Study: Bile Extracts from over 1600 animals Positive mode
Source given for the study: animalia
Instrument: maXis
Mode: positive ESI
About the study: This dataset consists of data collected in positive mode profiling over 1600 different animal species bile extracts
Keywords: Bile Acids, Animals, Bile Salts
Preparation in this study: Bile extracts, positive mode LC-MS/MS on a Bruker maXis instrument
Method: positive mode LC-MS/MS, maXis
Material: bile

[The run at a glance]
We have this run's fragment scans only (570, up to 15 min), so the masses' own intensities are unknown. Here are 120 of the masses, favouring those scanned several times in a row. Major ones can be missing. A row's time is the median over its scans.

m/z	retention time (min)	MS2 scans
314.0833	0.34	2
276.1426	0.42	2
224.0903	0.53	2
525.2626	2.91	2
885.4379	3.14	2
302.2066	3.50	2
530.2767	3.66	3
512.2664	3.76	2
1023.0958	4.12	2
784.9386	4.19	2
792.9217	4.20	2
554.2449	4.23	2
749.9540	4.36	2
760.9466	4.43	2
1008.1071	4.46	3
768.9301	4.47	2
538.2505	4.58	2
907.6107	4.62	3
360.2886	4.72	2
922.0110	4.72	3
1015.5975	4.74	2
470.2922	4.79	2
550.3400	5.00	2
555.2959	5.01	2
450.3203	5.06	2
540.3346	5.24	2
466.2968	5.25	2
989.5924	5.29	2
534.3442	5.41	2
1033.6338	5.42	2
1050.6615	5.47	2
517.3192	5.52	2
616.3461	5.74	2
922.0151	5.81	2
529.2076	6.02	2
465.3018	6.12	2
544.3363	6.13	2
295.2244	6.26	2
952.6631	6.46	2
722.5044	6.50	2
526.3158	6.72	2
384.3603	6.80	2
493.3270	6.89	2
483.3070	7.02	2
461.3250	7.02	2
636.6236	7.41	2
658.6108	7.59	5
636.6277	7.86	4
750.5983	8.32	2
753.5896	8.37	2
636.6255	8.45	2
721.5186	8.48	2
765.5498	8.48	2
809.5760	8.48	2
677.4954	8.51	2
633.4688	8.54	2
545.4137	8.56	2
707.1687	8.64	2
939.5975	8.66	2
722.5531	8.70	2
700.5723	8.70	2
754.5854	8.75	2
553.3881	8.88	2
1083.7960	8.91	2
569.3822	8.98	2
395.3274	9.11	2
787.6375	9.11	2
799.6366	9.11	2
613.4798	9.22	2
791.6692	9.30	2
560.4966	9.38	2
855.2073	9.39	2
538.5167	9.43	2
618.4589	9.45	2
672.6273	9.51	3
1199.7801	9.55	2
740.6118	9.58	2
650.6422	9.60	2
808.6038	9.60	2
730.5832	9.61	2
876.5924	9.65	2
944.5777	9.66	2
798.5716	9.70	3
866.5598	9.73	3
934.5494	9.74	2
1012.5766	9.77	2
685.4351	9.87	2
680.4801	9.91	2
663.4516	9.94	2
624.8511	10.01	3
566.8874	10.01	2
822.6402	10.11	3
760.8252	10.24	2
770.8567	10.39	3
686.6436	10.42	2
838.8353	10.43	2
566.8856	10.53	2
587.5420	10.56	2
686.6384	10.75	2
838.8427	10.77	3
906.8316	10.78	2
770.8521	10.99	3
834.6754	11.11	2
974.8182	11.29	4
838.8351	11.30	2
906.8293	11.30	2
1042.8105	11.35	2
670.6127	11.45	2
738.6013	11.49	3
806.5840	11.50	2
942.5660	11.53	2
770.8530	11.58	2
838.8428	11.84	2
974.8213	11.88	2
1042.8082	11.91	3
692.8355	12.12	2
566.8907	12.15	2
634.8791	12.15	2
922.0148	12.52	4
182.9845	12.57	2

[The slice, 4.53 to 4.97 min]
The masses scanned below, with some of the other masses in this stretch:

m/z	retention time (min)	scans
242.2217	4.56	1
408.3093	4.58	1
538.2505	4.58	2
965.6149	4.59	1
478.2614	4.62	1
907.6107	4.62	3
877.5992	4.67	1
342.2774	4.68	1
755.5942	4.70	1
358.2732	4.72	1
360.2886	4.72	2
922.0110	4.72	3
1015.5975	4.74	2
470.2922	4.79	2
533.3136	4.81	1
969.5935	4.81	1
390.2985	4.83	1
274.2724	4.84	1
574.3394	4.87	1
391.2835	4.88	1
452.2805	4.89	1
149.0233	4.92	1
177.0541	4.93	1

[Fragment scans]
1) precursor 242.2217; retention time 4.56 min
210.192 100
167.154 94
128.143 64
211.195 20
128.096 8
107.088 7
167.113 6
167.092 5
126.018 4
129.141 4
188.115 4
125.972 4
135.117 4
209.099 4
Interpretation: Ion C13H28N3O+, likely [M+H]+ of C13H27N3O; structure open.
Possible structures for C13H27N3O [M+H]+ (probability):
- CN=C(NCCOC)N1CCC(CC(C)C)C1 0.48
- other 0.52
Peak assignments:
- 128.143: C8H18N+
- 135.117: C10H15+
- 167.154: C10H19N2+ (loss of C3H9NO)

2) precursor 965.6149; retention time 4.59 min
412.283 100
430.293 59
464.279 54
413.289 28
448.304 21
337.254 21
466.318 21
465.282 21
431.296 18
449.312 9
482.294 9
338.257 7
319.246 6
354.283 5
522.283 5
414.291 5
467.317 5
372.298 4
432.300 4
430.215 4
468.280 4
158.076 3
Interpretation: Best ion formula, uncertain: C54H93O10S2+. Another ion of the same compound would help confirm this.

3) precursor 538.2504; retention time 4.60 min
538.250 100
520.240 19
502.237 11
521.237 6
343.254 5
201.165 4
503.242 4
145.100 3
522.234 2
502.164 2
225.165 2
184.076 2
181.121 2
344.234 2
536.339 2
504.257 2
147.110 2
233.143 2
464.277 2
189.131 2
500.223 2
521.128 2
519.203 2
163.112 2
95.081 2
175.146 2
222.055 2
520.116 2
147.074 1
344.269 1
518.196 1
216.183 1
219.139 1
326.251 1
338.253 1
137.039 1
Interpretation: Precursor loses H2O to 520.240.

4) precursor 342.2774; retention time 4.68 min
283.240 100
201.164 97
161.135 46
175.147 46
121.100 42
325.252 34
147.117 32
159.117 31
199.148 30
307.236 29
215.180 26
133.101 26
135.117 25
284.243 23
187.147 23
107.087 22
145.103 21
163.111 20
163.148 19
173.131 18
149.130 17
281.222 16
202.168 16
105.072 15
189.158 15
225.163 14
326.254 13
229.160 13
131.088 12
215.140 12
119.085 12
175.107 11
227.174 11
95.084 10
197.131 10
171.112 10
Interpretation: Ion C23H36NO+, likely [M+H-2H2O]+ of C23H39NO3; structure open. Class: Steroids and steroid derivatives.
Possible structures for C23H39NO3 [M+H-2H2O]+ (probability):
- CC(CC(N)=O)C1CCC2C3C(O)CC4CC(O)CCC4(C)C3CCC12C 0.29
- CC(CC(N)=O)C1CCC2C3CCC4CC(O)CCC4(C)C3CC(O)C12C 0.26
- other 0.45
Peak assignments:
- 95.084: C7H11+
- 107.087: C8H11+
- 119.085: C9H11+
- 121.100: C9H13+
- 133.101: C10H13+
- 135.117: C10H15+
- 147.117: C11H15+
- 159.117: C12H15+
- 163.111: C11H15O+
- 163.148: C12H19+
- 173.131: C13H17+
- 175.147: C13H19+
- 187.147: C14H19+
- 197.131: C15H17+
- 199.148: C15H19+
- 201.164: C15H21+
- 215.180: C16H23+
- 225.163: C17H21+
- 229.160: C16H21O+
- 283.240: C21H31+ (loss of C2H5NO)
- 325.252: C23H33O+ (loss of NH3)

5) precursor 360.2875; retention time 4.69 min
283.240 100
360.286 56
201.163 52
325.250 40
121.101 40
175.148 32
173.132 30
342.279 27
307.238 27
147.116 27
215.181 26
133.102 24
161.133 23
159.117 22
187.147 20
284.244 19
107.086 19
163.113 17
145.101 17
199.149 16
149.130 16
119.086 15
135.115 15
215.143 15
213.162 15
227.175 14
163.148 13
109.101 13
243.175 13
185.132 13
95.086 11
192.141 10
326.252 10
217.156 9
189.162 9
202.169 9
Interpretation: Appears at about the same time as scan 4, and together they fit one molecule, C23H39NO3, as [M+H-2H2O]+ there and [M+H-H2O]+ here. [M+H-H2O]+ of C23H39NO3; best candidate, uncertain: CC(CC(N)=O)C1CCC2C3C(O)CC4CC(O)CCC4(C)C3CCC12C. Class: Steroids and steroid derivatives.
Possible structures for C23H39NO3 [M+H-H2O]+ (probability):
- CC(CC(N)=O)C1CCC2C3C(O)CC4CC(O)CCC4(C)C3CCC12C 0.63
- CC(CC(N)=O)C1CCC2C3CCC4CC(O)CCC4(C)C3CC(O)C12C 0.07
- other 0.30
Peak assignments:
- 95.086: C7H11+
- 107.086: C8H11+
- 109.101: C8H13+
- 119.086: C9H11+
- 121.101: C9H13+
- 133.102: C10H13+
- 135.115: C10H15+
- 145.101: C11H13+
- 147.116: C11H15+
- 149.130: C11H17+
- 159.117: C12H15+
- 161.133: C12H17+
- 163.113: C11H15O+
- 163.148: C12H19+
- 173.132: C13H17+
- 175.148: C13H19+
- 185.132: C14H17+
- 187.147: C14H19+
- 189.162: C14H21+
- 199.149: C15H19+
- 201.163: C15H21+
- 213.162: C16H21+
- 215.143: C15H19O+
- 215.181: C16H23+
- 217.156: C15H21O+
- 243.175: C17H23O+
- 283.240: C21H31+ (loss of C2H7NO2)
- 307.238: C23H31+ (loss of 2 H2O + NH3)
- 325.250: C23H33O+ (loss of H2O + NH3)
- 342.279: C23H36NO+ (loss of H2O)
- 360.286: C23H38NO2+ (precursor)

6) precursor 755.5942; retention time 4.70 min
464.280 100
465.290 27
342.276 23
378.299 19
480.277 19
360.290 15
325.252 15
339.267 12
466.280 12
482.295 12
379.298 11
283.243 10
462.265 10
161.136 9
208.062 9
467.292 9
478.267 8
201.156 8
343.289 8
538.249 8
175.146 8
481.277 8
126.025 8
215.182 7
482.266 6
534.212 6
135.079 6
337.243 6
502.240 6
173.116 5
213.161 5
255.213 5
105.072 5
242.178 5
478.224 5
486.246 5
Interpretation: Appears at about the same time as scan 4, and the two masses fit one molecule, C23H39NO3, as [M+H-2H2O]+ there and [2M+H]+ here. That would make the ion C46H79N2O6+.

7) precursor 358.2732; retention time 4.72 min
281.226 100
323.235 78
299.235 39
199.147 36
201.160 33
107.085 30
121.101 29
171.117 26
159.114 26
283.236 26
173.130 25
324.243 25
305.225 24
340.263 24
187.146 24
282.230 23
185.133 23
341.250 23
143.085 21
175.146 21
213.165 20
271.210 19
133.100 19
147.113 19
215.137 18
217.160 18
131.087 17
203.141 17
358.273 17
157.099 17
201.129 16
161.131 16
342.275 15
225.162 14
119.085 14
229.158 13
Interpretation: Best ion formula, uncertain: C23H36NO2+.
Peak assignments:
- 107.085: C8H11+
- 119.085: C9H11+
- 121.101: C9H13+
- 131.087: C10H11+
- 133.100: C10H13+
- 143.085: C11H11+
- 157.099: C12H13+
- 161.131: C12H17+
- 171.117: C13H15+
- 173.130: C13H17+
- 175.146: C13H19+
- 185.133: C14H17+
- 187.146: C14H19+
- 199.147: C15H19+
- 201.129: C14H17O+
- 203.141: C14H19O+
- 213.165: C16H21+
- 217.160: C15H21O+
- 225.162: C17H21+
- 229.158: C16H21O+
- 281.226: C21H29+ (loss of C2H7NO2)
- 299.235: C21H31O+ (loss of C2H5NO)
- 305.225: C23H29+ (loss of 2 H2O + NH3)
- 323.235: C23H31O+ (loss of H2O + NH3)
- 340.263: C23H34NO+ (loss of H2O)
- 341.250: C23H33O2+ (loss of NH3)
- 358.273: C23H36NO2+ (precursor)

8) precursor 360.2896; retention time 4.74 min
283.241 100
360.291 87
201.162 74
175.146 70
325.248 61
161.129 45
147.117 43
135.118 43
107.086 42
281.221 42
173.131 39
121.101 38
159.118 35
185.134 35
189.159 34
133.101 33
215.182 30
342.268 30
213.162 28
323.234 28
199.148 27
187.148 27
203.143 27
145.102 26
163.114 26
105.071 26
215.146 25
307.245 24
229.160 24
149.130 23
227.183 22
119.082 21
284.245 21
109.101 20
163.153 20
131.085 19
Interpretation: Appears at about the same time as scan 4, and together they fit one molecule, C23H39NO3, as [M+H-2H2O]+ there and [M+H-H2O]+ here. That would make the ion C23H38NO2+.
Possible structures (probability):
- CC(=O)OC1CCC2(C)C(=CCC3C2CCC2(C)C(C(C)N)CCC32)C1 as [M+H]+ 0.07
- CCC1CCC2C3CC=C4CC(OC(C)=O)C(N)CC4(C)C3CCC12C as [M+H]+ 0.07
- C=CC1=CCC2C3CCC4CC(OC(C)=O)CCC4(C)C3CCC12C as [M+NH4]+ 0.06
- CC(=O)NC1CCC2(C)C(CCC3C2CCC2(C)C(C(C)=O)CCC32)C1 as [M+H]+ 0.03
- other 0.77
Peak assignments:
- 105.071: C8H9+
- 107.086: C8H11+
- 109.101: C8H13+
- 121.101: C9H13+
- 131.085: C10H11+
- 133.101: C10H13+
- 135.118: C10H15+
- 145.102: C11H13+
- 147.117: C11H15+
- 159.118: C12H15+
- 173.131: C13H17+
- 175.146: C13H19+
- 185.134: C14H17+
- 187.148: C14H19+
- 199.148: C15H19+
- 201.162: C15H21+
- 203.143: C14H19O+
- 213.162: C16H21+
- 229.160: C16H21O+
- 283.241: C21H31+ (loss of C2H7NO2)
- 307.245: C23H31+ (loss of 2 H2O + NH3)
- 360.291: C23H38NO2+ (precursor)

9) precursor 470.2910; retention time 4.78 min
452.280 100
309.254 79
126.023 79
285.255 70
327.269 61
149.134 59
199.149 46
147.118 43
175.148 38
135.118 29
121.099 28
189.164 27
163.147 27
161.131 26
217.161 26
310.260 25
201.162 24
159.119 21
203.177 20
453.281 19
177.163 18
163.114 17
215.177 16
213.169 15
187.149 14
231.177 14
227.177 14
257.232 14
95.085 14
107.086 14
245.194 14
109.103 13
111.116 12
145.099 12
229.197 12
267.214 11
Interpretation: Level 3: related to the [M+H]+ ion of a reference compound, CC(CCC(=O)NCCS(=O)(=O)O)C1CCC2C3CCC4CCCCC4(C)C3CC(O)C12C, with -CH2 (-14.0157 Da). 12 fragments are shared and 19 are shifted. Formula C25H43NO5S, [M+H]+. The scaffold is a hypothesis.
Peak assignments:
- 95.085: C7H11+
- 107.086: C8H11+
- 121.099: C9H13+
- 126.023: C2H8NO3S+
- 135.118: C10H15+
- 147.118: C11H15+
- 149.134: C11H17+
- 159.119: C9H19S+
- 161.131: C12H17+
- 163.114: C8H19OS+
- 163.147: C12H19+
- 175.148: C13H19+
- 177.163: C13H21+
- 189.164: C14H21+
- 201.162: C15H21+
- 203.177: C15H23+
- 213.169: C13H25S+
- 215.177: C16H23+
- 217.161: C12H25OS+
- 227.177: C17H23+
- 231.177: C13H27OS+
- 245.194: C14H29OS+
- 285.255: C21H33+
- 309.254: C23H33+
- 452.280: C25H42NO4S+ (loss of H2O)

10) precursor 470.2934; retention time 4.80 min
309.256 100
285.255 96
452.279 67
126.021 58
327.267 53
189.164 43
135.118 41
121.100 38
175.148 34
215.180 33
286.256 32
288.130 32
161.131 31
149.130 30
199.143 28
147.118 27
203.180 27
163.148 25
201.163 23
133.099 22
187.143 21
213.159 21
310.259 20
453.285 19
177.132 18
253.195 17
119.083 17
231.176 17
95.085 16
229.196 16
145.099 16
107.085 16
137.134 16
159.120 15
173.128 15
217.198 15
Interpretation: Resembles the [M+H-H2O]+ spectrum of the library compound (CC(CC(=O)NCCS(=O)(=O)O)C1CCC2C3C(O)CC4CC(O)CCC4(C)C3CCC12C, m/z 468.2778); the precursor differs by +H2. (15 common, 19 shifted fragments) Ion formula C25H44NO5S+. Most simply two more hydrogens (a reduced form), position undetermined. The scaffold is a hypothesis.
Peak assignments:
- 95.085: C7H11+
- 107.085: C8H11+
- 121.100: C9H13+
- 126.021: C2H8NO3S+
- 133.099: C10H13+
- 135.118: C10H15+
- 137.134: C10H17+
- 145.099: C11H13+
- 159.120: C9H19S+
- 161.131: C12H17+
- 163.148: C12H19+
- 175.148: C13H19+
- 177.132: C9H21OS+
- 189.164: C14H21+
- 201.163: C15H21+
- 215.180: C16H23+
- 217.198: C13H29S+
- 285.255: C21H33+
- 309.256: C23H33+
- 452.279: C25H42NO4S+ (loss of H2O)

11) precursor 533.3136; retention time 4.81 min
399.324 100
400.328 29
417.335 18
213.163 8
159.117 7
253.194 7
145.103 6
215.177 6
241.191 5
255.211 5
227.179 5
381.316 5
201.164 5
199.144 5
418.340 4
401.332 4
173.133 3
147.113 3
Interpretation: Ion C27H49O8S+, likely [M+H]+ of C27H48O8S; structure open. Class: Steroids and steroid derivatives.
Possible structures for C27H48O8S [M+H]+ (probability):
- 5b-Cyprinol sulfate, CC(CCCC(CO)COS(=O)(=O)O)C1CCC2C3C(O)CC4CC(O)CCC4(C)C3CC(O)C12C 0.25
- CC(CCCC(CO)CO)C1CCC2C3C(O)CC4CC(OS(=O)(=O)O)CCC4(C)C3CC(O)C12C 0.09
- CC(CO)C(CCC(C)C1CCC2C3C(O)CC4CC(O)CCC4(C)C3CC(O)C12C)OS(=O)(=O)O (in silico) 0.03
- other 0.63
Peak assignments:
- 145.103: C8H17S+
- 159.117: C12H15+
- 201.164: C15H21+
- 213.163: C16H21+
- 215.177: C16H23+
- 227.179: C17H23+
- 253.194: C19H25+
- 381.316: C24H45OS+
- 399.324: C24H47O2S+
- 417.335: C24H49O3S+

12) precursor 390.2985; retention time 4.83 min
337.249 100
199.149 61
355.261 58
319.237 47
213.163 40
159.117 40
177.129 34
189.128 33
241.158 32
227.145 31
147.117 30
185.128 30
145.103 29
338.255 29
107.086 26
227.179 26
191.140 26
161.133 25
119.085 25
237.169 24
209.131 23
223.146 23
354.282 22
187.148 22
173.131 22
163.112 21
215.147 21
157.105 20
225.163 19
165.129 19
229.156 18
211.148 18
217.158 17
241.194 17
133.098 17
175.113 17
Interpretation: [M+H]+ of C24H39NO3; best candidate, uncertain: CC(CCC(N)=O)C1CCC2C3C(=O)CC4CC(O)CCC4(C)C3CCC12C. Class: Steroids and steroid derivatives.
Possible structures for C24H39NO3 [M+H]+ (probability):
- CC(CCC(N)=O)C1CCC2C3C(=O)CC4CC(O)CCC4(C)C3CCC12C 0.54
- other 0.46
Peak assignments:
- 107.086: C8H11+
- 119.085: C9H11+
- 147.117: C11H15+
- 159.117: C12H15+
- 161.133: C12H17+
- 163.112: C11H15O+
- 165.129: C11H17O+
- 173.131: C13H17+
- 175.113: C12H15O+
- 177.129: C12H17O+
- 187.148: C14H19+
- 189.128: C13H17O+
- 199.149: C15H19+
- 209.131: C16H17+
- 211.148: C16H19+
- 213.163: C16H21+
- 217.158: C15H21O+
- 227.179: C17H23+
- 229.156: C16H21O+
- 241.194: C18H25+
- 337.249: C24H33O+ (loss of 2 H2O + NH3)
- 354.282: C24H36NO+ (loss of 2 H2O)
- 355.261: C24H35O2+ (loss of H2O + NH3)

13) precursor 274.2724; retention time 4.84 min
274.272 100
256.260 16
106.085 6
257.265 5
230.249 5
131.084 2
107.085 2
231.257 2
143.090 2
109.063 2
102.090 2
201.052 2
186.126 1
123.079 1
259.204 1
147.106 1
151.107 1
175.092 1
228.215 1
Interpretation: Best ion formula, uncertain: C16H36NO2+.
Peak assignments:
- 102.090: C5H12NO+
- 106.085: C4H12NO2+
- 107.085: C8H11+
- 230.249: C14H32NO+ (loss of C2H4O)
- 256.260: C16H34NO+ (loss of H2O)
- 274.272: C16H36NO2+ (precursor)

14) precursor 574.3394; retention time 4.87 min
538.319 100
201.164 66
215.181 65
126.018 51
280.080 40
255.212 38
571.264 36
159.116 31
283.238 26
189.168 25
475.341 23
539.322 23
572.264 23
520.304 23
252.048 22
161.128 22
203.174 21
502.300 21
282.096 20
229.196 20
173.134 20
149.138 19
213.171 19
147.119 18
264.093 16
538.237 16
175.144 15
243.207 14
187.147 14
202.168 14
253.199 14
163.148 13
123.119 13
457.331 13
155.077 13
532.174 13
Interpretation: [M+H]+ of C29H51NO8S; probably CC(CCC(O)C(C)C(=O)NCCS(=O)(=O)O)C1CCC2C3C(O)CC4CC(O)CCC4(C)C3CC(O)C12C or a near isomer. Class: Steroids and steroid derivatives. This scan alone may not settle the call.
Possible structures for C29H51NO8S [M+H]+ (probability):
- CC(CCC(O)C(C)C(=O)NCCS(=O)(=O)O)C1CCC2C3C(O)CC4CC(O)CCC4(C)C3CC(O)C12C 0.24
- other 0.76
Peak assignments:
- 126.018: C5H4NO3+
- 147.119: C8H19S+
- 159.116: C12H15+
- 163.148: C12H19+
- 187.147: C14H19+
- 189.168: C11H25S+
- 253.199: C16H29S+
- 457.331: C26H49O4S+
- 502.300: C29H44NO4S+
- 520.304: C29H46NO5S+ (loss of 3 H2O)
- 538.319: C29H48NO6S+ (loss of 2 H2O)

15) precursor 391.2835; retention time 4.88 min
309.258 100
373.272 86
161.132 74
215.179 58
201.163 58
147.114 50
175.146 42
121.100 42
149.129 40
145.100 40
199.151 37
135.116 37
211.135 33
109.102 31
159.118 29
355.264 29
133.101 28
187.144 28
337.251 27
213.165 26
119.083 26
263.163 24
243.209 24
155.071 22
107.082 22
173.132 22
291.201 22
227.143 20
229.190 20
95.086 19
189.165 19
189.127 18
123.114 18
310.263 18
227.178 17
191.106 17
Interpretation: The ion is C24H39O4+. Class: Steroids and steroid derivatives.
Peak assignments:
- 95.086: C7H11+
- 109.102: C8H13+
- 119.083: C9H11+
- 121.100: C9H13+
- 133.101: C10H13+
- 135.116: C10H15+
- 145.100: C11H13+
- 155.071: C8H11O3+
- 159.118: C12H15+
- 161.132: C12H17+
- 173.132: C13H17+
- 175.146: C13H19+
- 189.127: C13H17O+
- 189.165: C14H21+
- 191.106: C12H15O2+
- 201.163: C15H21+
- 211.135: C12H19O3+
- 213.165: C16H21+
- 215.179: C16H23+
- 227.178: C17H23+
- 243.209: C18H27+
- 263.163: C16H23O3+
- 309.258: C23H33+
- 337.251: C24H33O+ (loss of 3 H2O)
- 355.264: C24H35O2+ (loss of 2 H2O)
- 373.272: C24H37O3+ (loss of H2O)

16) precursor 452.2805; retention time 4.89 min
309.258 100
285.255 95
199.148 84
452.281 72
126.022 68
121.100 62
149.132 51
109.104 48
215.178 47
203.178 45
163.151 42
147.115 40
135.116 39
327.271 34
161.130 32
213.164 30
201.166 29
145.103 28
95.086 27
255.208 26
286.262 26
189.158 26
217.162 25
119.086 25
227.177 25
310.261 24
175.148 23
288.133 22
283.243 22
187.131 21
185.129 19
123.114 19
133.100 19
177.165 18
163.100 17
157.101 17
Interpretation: The ion is C25H42NO4S+. Class: Steroids and steroid derivatives.
Peak assignments:
- 95.086: C7H11+
- 119.086: C9H11+
- 121.100: C9H13+
- 126.022: C2H8NO3S+
- 133.100: C10H13+
- 135.116: C10H15+
- 147.115: C11H15+
- 149.132: C11H17+
- 157.101: C12H13+
- 175.148: C13H19+
- 177.165: C13H21+
- 187.131: C10H19O3+
- 199.148: C15H19+
- 201.166: C12H25S+
- 203.178: C15H23+
- 213.164: C16H21+
- 215.178: C16H23+
- 217.162: C12H25OS+
- 227.177: C17H23+
- 255.208: C19H27+
- 285.255: C21H33+
- 452.281: C25H42NO4S+ (precursor)

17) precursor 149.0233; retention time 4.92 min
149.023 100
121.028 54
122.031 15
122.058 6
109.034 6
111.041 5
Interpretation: The ion is C8H5O3+. This scan alone may not settle the call.
Peak assignments:
- 121.028: C7H5O2+ (loss of CO)
- 149.023: C8H5O3+ (precursor)

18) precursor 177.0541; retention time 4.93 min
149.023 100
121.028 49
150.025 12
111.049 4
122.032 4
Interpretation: [M+H-H2O]+ of C10H10O4; best candidate, uncertain: Monoethyl phthalate, CCOC(=O)c1ccccc1C(=O)O. Class: Benzene and substituted derivatives.
Possible structures for C10H10O4 [M+H-H2O]+ (probability):
- Monoethyl phthalate, CCOC(=O)c1ccccc1C(=O)O 0.60
- other 0.40
Peak assignments:
- 121.028: C7H5O2+ (loss of C3H4O)
- 149.023: C8H5O3+ (loss of C2H4)

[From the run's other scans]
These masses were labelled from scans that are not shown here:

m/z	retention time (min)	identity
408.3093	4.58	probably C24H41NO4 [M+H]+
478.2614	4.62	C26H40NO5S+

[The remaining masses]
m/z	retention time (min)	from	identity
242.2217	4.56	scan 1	probably C13H27N3O [M+H]+
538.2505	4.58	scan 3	unknown
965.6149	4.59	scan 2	tentatively C54H93O10S2+
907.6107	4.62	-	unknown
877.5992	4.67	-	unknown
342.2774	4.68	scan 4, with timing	probably [M+H-2H2O]+ of the molecule that gives 360.2886 (C23H39NO3)
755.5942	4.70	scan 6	probably C46H79N2O6+ (the spectrum may be mixed)
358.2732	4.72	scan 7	tentatively C23H36NO2+
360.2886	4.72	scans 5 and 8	tentatively CC(CC(N)=O)C1CCC2C3C(O)CC4CC(O)CCC4(C)C3CCC12C, C23H39NO3 [M+H-H2O]+
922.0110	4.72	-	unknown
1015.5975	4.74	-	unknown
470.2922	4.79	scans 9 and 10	probably C25H43NO5S [M+H]+
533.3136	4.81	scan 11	probably C27H48O8S [M+H]+
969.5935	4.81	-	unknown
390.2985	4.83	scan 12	tentatively CC(CCC(N)=O)C1CCC2C3C(=O)CC4CC(O)CCC4(C)C3CCC12C, C24H39NO3 [M+H]+
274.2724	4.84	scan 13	tentatively C16H36NO2+
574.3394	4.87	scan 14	likely CC(CCC(O)C(C)C(=O)NCCS(=O)(=O)O)C1CCC2C3C(O)CC4CC(O)CCC4(C)C3CC(O)C12C or an isomer, C29H51NO8S [M+H]+
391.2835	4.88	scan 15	C24H39O4+
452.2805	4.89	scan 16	C25H42NO4S+
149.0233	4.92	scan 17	probably C8H5O3+
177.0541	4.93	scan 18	tentatively Monoethyl phthalate, C10H10O4 [M+H-H2O]+, usually a lab contaminant

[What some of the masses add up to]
- At 4.72 min, 2 masses probably come from one molecule, tentatively CC(CC(N)=O)C1CCC2C3C(O)CC4CC(O)CCC4(C)C3CCC12C (C23H39NO3): 360.2886 [M+H-H2O]+ and 342.2774 [M+H-2H2O]+.